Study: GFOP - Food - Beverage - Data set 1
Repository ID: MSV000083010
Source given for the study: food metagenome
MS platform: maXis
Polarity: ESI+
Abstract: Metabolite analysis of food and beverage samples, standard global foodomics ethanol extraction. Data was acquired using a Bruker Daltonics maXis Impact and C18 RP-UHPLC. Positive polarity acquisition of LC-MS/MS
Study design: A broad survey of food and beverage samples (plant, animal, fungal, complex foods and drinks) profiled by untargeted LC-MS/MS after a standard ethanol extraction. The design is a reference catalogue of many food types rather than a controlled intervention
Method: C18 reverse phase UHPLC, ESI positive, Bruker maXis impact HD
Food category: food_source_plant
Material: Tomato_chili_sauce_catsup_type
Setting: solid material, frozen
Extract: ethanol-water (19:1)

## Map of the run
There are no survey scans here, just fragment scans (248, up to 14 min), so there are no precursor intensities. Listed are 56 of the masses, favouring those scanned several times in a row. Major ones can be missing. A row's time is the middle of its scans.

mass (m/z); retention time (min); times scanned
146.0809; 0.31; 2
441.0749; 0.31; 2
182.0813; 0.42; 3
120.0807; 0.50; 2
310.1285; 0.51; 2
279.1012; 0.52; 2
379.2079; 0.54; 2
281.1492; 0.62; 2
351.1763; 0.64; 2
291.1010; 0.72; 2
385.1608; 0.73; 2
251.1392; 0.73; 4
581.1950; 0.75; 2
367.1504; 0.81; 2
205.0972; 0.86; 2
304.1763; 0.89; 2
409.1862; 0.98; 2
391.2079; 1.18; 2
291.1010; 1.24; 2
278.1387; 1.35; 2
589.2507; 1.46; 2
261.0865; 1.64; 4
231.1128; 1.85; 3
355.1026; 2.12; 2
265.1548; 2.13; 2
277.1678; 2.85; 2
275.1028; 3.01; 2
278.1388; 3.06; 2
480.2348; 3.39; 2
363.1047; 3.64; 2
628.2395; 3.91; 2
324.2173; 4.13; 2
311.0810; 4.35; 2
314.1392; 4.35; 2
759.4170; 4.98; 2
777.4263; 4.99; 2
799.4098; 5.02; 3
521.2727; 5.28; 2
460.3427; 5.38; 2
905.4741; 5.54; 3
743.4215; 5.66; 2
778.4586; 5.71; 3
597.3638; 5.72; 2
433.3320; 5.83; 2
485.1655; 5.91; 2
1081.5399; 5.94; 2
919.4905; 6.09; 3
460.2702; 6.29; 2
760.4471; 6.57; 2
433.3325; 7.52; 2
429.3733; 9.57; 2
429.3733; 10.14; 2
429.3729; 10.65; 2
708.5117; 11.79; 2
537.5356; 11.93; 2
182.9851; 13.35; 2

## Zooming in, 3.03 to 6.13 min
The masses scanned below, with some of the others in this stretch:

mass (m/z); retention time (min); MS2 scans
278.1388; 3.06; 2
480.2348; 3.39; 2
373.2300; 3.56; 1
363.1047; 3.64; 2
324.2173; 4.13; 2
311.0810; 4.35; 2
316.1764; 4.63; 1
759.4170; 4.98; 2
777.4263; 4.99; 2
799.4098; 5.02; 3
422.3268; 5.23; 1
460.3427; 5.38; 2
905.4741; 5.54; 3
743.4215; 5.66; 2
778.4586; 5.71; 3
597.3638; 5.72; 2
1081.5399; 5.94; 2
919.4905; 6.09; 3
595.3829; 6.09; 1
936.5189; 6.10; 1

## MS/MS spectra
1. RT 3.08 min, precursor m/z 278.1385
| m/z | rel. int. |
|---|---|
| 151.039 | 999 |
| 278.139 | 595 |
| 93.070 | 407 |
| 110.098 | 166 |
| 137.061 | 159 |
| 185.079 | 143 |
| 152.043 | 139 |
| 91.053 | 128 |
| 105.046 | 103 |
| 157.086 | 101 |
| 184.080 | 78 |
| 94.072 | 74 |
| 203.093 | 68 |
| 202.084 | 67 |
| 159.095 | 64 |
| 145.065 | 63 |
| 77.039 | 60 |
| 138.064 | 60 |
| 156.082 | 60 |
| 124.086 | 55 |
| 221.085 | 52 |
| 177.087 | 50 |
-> Small ions: 151.039 C8H7O3+, 124.086 C6H10N3+, 93.070 C7H9+. Tentative formulas, best first: C15H20NO4+ 0.26. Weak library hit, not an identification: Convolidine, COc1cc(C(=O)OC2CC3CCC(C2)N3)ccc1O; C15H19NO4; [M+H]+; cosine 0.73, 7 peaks.

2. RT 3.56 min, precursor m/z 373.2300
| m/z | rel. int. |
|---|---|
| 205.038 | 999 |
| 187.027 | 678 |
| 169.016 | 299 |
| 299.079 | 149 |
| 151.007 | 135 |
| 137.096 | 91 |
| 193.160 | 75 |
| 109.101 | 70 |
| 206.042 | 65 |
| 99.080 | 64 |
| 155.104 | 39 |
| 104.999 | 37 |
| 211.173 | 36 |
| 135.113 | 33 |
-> Small ions: 137.096 C9H13O+, 109.101 C8H13+, 99.080 C6H11O+. Formula: undetermined. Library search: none.

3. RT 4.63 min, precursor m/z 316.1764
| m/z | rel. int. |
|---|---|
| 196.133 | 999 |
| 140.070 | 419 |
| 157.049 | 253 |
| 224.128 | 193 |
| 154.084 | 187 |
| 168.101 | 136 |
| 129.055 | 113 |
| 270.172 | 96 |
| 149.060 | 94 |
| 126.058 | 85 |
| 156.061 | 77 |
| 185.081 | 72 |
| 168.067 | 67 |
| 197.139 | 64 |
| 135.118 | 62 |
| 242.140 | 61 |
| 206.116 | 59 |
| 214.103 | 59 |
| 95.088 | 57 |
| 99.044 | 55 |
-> Small ions: 140.070 C7H10NO2+, 129.055 C6H9O3+, 99.044 C5H7O2+. Tentative formulas, best first: C15H26NO6+ 0.20. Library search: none.

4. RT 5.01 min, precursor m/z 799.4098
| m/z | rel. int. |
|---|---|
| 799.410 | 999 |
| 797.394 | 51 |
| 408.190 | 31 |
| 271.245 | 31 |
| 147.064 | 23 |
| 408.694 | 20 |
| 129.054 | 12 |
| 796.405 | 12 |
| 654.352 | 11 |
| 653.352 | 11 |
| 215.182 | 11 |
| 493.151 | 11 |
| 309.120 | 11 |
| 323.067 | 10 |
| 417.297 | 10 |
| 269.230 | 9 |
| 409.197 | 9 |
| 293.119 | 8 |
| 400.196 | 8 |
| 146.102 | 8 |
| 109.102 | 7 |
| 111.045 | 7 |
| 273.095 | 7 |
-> The ion is C38H64NaO16+. This ion alone may not settle the call.

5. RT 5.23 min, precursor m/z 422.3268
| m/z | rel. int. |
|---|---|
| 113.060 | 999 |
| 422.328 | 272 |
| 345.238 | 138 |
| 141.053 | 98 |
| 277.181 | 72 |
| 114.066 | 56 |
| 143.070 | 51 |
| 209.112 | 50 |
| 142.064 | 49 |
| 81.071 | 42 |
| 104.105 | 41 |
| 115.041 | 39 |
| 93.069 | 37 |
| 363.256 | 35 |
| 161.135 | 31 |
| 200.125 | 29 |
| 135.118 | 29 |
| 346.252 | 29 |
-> Tentative composition C25H44NO4+. This scan alone may not settle the call.
Candidates for C25H40O4 [M+NH4]+, with the chance of each:
- CC(C1CC1C(=O)O)C1CCC2C3C(O)CC4CC(O)CCC4(C)C3CCC12C (0.11)
- something else (0.89)
Peaks:
- 81.071 = C6H9+
- 113.060 = C6H9O2+
- 143.070 = C7H11O3+
- 422.328 = precursor

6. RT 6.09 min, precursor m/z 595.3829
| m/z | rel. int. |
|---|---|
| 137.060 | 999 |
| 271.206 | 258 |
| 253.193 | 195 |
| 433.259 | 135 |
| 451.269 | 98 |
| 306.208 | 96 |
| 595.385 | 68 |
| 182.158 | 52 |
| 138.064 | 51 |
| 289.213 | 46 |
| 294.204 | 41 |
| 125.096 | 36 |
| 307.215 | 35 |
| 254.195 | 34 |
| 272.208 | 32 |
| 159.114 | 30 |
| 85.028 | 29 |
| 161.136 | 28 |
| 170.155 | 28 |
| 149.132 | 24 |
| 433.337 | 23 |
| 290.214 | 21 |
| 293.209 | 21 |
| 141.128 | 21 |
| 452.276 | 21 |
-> Likely formula C33H54O9 ([M+H]+, ion C33H55O9+). Class: Steroids and steroid derivatives. This scan alone may not settle the call.
Peaks:
- 137.060 = C8H9O2+
- 271.206 = C19H27O+
- 433.259 = C25H37O6+
- 451.269 = C25H39O7+
- 595.385 = precursor

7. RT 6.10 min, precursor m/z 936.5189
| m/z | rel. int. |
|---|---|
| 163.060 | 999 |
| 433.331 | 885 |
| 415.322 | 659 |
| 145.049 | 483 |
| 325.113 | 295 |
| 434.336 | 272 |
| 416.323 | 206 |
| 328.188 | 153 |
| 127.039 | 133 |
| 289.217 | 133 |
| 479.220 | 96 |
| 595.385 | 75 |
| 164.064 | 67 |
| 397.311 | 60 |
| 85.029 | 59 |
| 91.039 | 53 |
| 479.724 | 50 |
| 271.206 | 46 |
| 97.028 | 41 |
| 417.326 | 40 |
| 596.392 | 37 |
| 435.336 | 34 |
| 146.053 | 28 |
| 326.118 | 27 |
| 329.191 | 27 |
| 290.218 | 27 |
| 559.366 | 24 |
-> [M+NH4]+ of C45H74O19; a weak lead is CC1CCC2(OC1)OC1CC3C4CCC5CC(OC6OC(CO)C(OC7OC(CO)C(O)C(O)C7OC7OC(CO)C(O)C(O)C7O)C(O)C6O)C(O)CC5(C)C4CCC3(C)C1C2C or something close to it.
Peaks:
- 85.029 = C4H5O2+
- 91.039 = C3H7O3+
- 97.028 = C5H5O2+
- 127.039 = C6H7O3+
- 145.049 = C6H9O4+
- 163.060 = C6H11O5+
- 271.206 = C19H27O+
- 289.217 = C19H29O2+
- 325.113 = C12H21O10+
- 328.188 = C17H28O6+•
- 397.311 = C27H41O2+
- 415.322 = C27H43O3+
- 433.331 = C27H45O4+
- 595.385 = C33H55O9+

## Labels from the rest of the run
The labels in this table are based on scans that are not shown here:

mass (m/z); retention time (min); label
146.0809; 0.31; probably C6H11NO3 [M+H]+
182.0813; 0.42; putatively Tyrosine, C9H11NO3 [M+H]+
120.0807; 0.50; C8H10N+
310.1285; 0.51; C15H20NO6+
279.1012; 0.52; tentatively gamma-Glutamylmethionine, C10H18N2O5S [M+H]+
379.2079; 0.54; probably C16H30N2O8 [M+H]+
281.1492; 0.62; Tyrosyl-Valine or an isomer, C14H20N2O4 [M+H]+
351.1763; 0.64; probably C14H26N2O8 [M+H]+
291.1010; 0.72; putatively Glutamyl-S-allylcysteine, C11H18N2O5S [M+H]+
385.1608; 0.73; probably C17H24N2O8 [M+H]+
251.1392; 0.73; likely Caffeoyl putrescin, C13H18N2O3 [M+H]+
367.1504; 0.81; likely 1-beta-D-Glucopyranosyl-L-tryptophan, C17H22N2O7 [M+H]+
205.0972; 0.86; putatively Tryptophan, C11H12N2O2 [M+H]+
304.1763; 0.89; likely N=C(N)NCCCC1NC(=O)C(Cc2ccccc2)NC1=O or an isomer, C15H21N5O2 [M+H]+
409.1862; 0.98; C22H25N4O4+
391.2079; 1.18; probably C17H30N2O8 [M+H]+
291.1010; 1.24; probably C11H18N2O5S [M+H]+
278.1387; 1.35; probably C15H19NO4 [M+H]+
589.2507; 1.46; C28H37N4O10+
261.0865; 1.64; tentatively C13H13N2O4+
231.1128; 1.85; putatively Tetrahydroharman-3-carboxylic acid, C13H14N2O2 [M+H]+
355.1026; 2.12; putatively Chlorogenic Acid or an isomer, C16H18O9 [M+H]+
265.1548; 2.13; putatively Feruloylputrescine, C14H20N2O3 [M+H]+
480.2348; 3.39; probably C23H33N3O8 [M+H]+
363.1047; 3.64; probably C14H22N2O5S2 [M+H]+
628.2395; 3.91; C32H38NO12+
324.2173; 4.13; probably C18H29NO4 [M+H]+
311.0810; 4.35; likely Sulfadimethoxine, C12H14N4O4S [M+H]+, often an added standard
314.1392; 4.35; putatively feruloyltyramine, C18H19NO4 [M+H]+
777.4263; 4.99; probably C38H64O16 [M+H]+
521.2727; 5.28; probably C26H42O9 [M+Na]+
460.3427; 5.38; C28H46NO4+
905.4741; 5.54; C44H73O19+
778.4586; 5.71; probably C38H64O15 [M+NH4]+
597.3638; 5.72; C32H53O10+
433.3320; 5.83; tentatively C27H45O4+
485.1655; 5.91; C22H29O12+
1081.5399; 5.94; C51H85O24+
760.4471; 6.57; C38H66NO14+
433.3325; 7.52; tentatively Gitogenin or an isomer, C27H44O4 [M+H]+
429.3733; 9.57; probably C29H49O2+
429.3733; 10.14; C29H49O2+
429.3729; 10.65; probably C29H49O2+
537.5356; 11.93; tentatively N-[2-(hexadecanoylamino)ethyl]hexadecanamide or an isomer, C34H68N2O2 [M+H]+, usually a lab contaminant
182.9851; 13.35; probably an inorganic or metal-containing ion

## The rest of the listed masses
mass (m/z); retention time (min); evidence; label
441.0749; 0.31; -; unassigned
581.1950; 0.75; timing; probably [2M+H]+ of the molecule that gives 291.1010 (putatively Glutamyl-S-allylcysteine)
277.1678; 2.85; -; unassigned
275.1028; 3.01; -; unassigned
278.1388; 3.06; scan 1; unassigned
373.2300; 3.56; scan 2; unassigned
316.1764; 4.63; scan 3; unassigned
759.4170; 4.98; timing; probably [M+H-H2O]+ of the molecule that gives 777.4263 (C38H64O16)
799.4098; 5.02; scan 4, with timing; probably [M+Na]+ of the molecule that gives 777.4263 (C38H64O16)
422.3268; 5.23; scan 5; tentatively C25H44NO4+
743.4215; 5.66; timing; probably [M+H-H2O]+ of the molecule that gives 778.4586 (C38H64O15)
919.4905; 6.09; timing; probably [M+H]+ of the molecule that gives 936.5189 (C45H74O19)
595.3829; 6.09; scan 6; probably C33H54O9 [M+H]+
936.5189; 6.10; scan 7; tentatively CC1CCC2(OC1)OC1CC3C4CCC5CC(OC6OC(CO)C(OC7OC(CO)C(O)C(O)C7OC7OC(CO)C(O)C(O)C7O)C(O)C6O)C(O)CC5(C)C4CCC3(C)C1C2C or an isomer, C45H74O19 [M+NH4]+
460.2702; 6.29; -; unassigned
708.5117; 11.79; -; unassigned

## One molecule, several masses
- At 0.72 min, 2 masses probably come from one molecule, putatively Glutamyl-S-allylcysteine (C11H18N2O5S): 291.1010 [M+H]+ and 581.1950 [2M+H]+.
- At 4.99 min, 3 masses probably come from one molecule, C38H64O16: 777.4263 [M+H]+, 799.4098 [M+Na]+ and 759.4170 [M+H-H2O]+.
- At 5.71 min, 2 masses probably come from one molecule, C38H64O15: 778.4586 [M+NH4]+ and 743.4215 [M+H-H2O]+.
- At 6.10 min, 2 masses probably come from one molecule, tentatively CC1CCC2(OC1)OC1CC3C4CCC5CC(OC6OC(CO)C(OC7OC(CO)C(O)C(O)C7OC7OC(CO)C(O)C(O)C7O)C(O)C6O)C(O)CC5(C)C4CCC3(C)C1C2C or an isomer (C45H74O19): 936.5189 [M+NH4]+ and 919.4905 [M+H]+.